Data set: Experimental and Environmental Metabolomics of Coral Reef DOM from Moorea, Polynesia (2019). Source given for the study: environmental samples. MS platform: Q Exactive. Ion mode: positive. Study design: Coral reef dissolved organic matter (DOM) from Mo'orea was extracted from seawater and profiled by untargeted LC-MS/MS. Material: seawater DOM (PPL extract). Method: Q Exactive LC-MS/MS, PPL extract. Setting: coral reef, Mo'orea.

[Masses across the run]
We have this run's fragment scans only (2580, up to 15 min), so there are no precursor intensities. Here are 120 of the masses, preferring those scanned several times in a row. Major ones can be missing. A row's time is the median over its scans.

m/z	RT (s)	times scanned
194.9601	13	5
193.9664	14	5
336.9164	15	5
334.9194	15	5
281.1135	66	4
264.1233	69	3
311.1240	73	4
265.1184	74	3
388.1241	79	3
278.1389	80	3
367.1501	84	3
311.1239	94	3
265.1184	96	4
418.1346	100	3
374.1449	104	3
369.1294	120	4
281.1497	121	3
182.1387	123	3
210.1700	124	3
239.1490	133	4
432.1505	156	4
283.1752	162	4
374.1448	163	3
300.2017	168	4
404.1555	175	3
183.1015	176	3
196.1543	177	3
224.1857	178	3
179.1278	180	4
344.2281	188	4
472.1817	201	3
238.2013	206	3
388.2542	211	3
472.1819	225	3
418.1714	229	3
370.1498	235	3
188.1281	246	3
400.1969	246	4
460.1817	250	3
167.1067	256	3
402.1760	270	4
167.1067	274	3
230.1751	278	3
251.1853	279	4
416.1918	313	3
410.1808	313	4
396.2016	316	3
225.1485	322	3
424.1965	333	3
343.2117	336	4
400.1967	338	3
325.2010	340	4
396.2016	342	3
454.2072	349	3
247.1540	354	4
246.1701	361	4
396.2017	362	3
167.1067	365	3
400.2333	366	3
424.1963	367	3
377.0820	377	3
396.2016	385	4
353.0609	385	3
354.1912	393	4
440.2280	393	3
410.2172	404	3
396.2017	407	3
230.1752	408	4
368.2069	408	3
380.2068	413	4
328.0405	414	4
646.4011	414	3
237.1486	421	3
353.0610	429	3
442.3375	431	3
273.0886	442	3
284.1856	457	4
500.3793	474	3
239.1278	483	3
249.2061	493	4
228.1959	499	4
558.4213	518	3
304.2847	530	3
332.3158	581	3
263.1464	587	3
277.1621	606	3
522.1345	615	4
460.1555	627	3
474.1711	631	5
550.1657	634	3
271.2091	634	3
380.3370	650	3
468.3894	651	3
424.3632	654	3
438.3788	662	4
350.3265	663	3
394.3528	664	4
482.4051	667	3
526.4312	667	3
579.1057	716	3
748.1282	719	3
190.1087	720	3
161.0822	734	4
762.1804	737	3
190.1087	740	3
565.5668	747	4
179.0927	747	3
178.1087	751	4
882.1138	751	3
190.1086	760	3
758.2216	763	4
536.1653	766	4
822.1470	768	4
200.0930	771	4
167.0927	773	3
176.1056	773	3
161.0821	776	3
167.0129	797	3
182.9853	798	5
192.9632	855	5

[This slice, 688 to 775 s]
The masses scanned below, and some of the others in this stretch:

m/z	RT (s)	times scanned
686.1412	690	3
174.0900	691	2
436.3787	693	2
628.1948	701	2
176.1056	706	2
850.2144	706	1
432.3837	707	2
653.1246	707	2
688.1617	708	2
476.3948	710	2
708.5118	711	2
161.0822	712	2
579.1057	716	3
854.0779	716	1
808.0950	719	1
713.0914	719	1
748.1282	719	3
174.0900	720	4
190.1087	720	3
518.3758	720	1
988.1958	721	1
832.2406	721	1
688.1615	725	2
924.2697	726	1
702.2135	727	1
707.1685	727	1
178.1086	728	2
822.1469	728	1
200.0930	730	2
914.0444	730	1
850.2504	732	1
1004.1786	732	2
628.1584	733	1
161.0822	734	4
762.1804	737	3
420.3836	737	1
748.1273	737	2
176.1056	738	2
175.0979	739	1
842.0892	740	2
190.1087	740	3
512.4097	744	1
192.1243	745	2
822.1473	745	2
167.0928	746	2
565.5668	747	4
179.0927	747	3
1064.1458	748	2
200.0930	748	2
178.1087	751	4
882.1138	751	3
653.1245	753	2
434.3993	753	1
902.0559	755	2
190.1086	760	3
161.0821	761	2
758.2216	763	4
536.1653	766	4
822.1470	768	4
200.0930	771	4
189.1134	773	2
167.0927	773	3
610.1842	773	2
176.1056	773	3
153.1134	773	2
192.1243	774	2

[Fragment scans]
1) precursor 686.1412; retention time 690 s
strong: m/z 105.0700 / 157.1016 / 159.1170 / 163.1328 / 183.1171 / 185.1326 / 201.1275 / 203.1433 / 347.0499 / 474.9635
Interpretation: Low-mass fragments fit 163.1328 C8H19O3+, 159.1170 C12H15+, 157.1016 C12H13+, 105.0700 C8H9+. No confident formula. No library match.

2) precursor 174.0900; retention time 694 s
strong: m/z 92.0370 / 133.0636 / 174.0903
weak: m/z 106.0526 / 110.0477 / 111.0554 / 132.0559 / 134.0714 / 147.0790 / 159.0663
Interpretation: Precursor loses HCN to 147.0790. Low-mass fragments fit 159.0663 C8H7N4+, 134.0714 C7H8N3+, 132.0559 C7H6N3+. No confident formula. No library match.

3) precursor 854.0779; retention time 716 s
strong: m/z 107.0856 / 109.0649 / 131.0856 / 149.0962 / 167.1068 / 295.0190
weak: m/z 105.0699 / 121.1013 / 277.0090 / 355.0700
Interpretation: Low-mass fragments fit 167.1068 C10H15O2+, 149.0962 C10H13O+, 131.0856 C10H11+, 121.1013 C9H13+, 109.0649 C7H9O+, 107.0856 C8H11+, 105.0699 C8H9+. No confident formula. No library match.

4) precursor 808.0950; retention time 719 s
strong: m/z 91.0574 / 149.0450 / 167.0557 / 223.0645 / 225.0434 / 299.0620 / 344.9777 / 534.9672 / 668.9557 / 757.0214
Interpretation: Reads as siloxane background ion.

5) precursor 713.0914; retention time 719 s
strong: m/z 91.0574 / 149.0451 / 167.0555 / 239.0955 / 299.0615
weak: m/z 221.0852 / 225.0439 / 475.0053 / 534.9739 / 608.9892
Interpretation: Reads as siloxane background ion.

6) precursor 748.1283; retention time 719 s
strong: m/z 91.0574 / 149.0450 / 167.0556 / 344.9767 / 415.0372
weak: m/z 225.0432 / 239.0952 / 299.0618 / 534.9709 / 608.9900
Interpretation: Reads as siloxane background ion.

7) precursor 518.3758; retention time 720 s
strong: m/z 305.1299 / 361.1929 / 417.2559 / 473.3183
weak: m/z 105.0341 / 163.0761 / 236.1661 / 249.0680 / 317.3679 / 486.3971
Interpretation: Precursor loses C2H7N to 473.3183. Ranked ion formulas (unconfirmed): C31H53NO3P+, score 0.15. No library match.

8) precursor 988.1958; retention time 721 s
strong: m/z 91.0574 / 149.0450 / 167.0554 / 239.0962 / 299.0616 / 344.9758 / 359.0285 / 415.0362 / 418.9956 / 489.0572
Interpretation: Reads as siloxane background ion.

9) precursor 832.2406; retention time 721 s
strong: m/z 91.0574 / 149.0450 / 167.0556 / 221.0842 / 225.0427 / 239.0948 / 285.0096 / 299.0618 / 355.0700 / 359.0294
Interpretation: Low-mass fragments fit 149.0450 C5H9O5+. No confident formula. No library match.

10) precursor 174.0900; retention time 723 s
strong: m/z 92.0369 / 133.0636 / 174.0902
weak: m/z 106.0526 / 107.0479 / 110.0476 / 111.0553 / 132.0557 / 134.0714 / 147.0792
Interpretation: Precursor loses HCN to 147.0792. Low-mass fragments fit 134.0714 C7H8N3+, 132.0557 C7H6N3+. No confident formula. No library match.

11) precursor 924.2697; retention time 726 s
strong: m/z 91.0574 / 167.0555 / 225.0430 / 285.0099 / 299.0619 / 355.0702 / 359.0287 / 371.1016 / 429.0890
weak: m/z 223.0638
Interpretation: Reads as siloxane background ion.

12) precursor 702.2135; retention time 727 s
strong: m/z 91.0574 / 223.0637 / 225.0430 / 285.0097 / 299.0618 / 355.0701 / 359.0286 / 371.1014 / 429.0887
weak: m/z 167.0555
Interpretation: Reads as siloxane background ion.

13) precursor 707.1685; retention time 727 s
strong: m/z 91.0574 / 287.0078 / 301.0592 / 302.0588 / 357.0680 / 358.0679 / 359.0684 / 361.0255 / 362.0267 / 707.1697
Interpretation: No confident formula. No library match.

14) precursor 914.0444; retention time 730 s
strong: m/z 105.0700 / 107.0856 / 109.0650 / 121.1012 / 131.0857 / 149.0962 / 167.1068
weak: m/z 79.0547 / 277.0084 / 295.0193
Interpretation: Low-mass fragments fit 167.1068 C10H15O2+, 149.0962 C10H13O+, 131.0857 C10H11+, 121.1012 C9H13+, 109.0650 C7H9O+, 107.0856 C8H11+, 105.0700 C8H9+, 79.0547 C6H7+. No confident formula. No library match.

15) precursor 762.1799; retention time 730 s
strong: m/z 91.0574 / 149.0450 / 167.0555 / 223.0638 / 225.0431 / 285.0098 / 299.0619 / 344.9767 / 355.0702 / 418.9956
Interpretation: Reads as siloxane background ion.

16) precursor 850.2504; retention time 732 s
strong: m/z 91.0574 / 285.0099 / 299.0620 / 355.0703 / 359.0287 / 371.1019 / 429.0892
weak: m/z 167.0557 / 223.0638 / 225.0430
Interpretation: Reads as siloxane background ion.

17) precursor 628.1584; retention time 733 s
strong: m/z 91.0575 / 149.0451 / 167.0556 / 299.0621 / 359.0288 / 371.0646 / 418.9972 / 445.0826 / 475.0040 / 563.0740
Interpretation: Reads as siloxane background ion.

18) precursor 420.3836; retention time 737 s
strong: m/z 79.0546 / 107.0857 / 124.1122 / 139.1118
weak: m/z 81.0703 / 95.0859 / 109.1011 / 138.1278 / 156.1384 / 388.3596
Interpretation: C27H50NO2+; most likely C27H49NO2 as [M+H]+. No structure assigned.
Peaks:
79.0546 C6H7+
81.0703 C6H9+
107.0857 C8H11+
124.1122 C8H14N+
138.1278 C9H16N+
139.1118 C9H15O+

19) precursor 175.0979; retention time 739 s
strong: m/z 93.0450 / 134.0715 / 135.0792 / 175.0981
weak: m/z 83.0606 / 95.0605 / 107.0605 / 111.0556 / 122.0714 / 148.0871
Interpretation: Ion formula C9H11N4+; adduct and structure open.
Peaks:
83.0606 C4H7N2+ (loss of C5H4N2)
93.0450 C5H5N2+ (loss of C4H6N2)
95.0605 C5H7N2+ (loss of C4H4N2)
107.0605 C6H7N2+ (loss of C3H4N2)
122.0714 C6H8N3+ (loss of C3H3N)
134.0715 C7H8N3+ (loss of C2H3N)
135.0792 C7H9N3+•
148.0871 C8H10N3+ (loss of HCN)
175.0981 C9H11N4+ (precursor)

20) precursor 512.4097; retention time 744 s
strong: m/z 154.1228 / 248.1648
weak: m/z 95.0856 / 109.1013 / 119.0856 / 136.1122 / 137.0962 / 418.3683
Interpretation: Ion formula C33H54NO3+; adduct and structure open.
Peaks:
109.1013 C8H13+
137.0962 C9H13O+
154.1228 C9H16NO+
248.1648 C15H22NO2+
418.3683 C27H48NO2+ (loss of C6H6O)

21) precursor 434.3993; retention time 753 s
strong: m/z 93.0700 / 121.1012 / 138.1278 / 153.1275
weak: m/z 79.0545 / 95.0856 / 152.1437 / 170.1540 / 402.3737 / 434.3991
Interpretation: C28H52NO2+; most likely C28H51NO2 as [M+H]+. No structure assigned.
Peaks:
79.0545 C6H7+
93.0700 C7H9+
121.1012 C9H13+
138.1278 C9H16N+
152.1437 C10H18N+
153.1275 C10H17O+
170.1540 C10H20NO+
402.3737 C27H48NO+ (loss of CH4O)
434.3991 C28H52NO2+ (precursor)

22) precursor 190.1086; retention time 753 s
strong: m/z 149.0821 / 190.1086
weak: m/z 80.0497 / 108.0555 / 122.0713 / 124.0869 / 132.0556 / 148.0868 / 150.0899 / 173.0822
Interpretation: Ion formula C9H12N5+; adduct and structure open.
Peaks:
80.0497 C5H6N+
108.0555 C5H6N3+ (loss of C4H6N2)
122.0713 C6H8N3+ (loss of C3H4N2)
124.0869 C6H10N3+ (loss of C3H2N2)
132.0556 C7H6N3+ (loss of C2H6N2)
148.0868 C8H10N3+ (loss of CH2N2)
149.0821 C7H9N4+ (loss of C2H3N)
173.0822 C9H9N4+ (loss of NH3)
190.1086 C9H12N5+ (precursor)

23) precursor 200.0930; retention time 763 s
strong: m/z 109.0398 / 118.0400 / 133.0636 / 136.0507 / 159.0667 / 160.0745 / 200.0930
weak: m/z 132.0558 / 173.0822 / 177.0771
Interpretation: Ion formula C10H10N5+; adduct and structure open.
Peaks:
118.0400 C6H4N3+ (loss of C4H6N2)
132.0558 C7H6N3+ (loss of C3H4N2)
133.0636 C7H7N3+•
159.0667 C8H7N4+ (loss of C2H3N)
160.0745 C8H8N4+•
173.0822 C9H9N4+ (loss of HCN)
200.0930 C10H10N5+ (precursor)

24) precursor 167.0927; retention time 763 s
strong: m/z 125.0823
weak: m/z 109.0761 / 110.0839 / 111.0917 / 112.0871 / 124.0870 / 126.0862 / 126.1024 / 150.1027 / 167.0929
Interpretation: C7H11N4O+; most likely C7H10N4O as [M+H]+. No structure assigned. Likely class: Organonitrogen compounds.
Peaks:
109.0761 C6H9N2+ (loss of CH2N2O)
124.0870 C6H10N3+ (loss of HNCO)
125.0823 C5H9N4+ (loss of C2H2O)
167.0929 C7H11N4O+ (precursor)
Chance of each structure for C7H10N4O [M+H]+:
CC(=O)Nc1nc(C)nc(C)n1 (in silico) 6%
CC(=O)Nc1nnc(C)c(C)n1 (in silico) 5%
N-[6-(methylamino)pyrimidin-4-yl]acetamide, CNc1cc(NC(C)=O)ncn1 4%
something else 85%

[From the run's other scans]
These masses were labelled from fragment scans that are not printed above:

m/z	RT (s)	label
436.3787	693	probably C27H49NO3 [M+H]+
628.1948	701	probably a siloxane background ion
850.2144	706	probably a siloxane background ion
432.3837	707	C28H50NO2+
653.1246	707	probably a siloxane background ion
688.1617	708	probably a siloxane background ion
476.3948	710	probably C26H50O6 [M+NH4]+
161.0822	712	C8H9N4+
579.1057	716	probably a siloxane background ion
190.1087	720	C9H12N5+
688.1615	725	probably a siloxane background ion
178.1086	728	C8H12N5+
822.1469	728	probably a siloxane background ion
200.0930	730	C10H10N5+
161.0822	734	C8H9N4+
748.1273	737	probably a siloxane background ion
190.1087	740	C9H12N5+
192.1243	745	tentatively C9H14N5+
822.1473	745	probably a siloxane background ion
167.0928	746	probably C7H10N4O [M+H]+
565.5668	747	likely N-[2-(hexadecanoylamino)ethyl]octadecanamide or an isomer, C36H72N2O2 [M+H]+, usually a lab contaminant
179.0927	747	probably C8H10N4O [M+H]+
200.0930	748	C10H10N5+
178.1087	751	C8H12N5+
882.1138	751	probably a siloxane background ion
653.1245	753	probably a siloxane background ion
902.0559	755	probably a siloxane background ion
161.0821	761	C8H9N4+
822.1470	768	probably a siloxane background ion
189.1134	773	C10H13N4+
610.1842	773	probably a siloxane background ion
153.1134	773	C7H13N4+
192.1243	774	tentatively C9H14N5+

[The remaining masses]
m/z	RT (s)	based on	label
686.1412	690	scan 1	not assigned
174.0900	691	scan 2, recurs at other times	not assigned (perhaps background, or a peak's tail)
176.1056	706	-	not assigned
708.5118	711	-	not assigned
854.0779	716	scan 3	not assigned
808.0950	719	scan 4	probably a siloxane background ion
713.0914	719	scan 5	probably a siloxane background ion
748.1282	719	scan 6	probably a siloxane background ion
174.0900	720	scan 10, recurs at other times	not assigned (perhaps background, or a peak's tail)
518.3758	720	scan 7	not assigned
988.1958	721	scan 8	probably a siloxane background ion
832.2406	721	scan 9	not assigned
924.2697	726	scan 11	probably a siloxane background ion
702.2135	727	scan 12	probably a siloxane background ion
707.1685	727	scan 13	not assigned
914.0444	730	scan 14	not assigned
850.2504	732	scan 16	probably a siloxane background ion
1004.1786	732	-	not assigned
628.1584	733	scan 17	probably a siloxane background ion
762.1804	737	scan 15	probably a siloxane background ion
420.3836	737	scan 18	probably C27H49NO2 [M+H]+
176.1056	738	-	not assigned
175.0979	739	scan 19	C9H11N4+
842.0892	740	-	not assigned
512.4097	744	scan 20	C33H54NO3+
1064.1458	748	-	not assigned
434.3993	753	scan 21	probably C28H51NO2 [M+H]+
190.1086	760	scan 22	C9H12N5+
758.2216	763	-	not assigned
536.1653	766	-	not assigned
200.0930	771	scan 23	C10H10N5+
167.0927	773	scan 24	probably C7H10N4O [M+H]+
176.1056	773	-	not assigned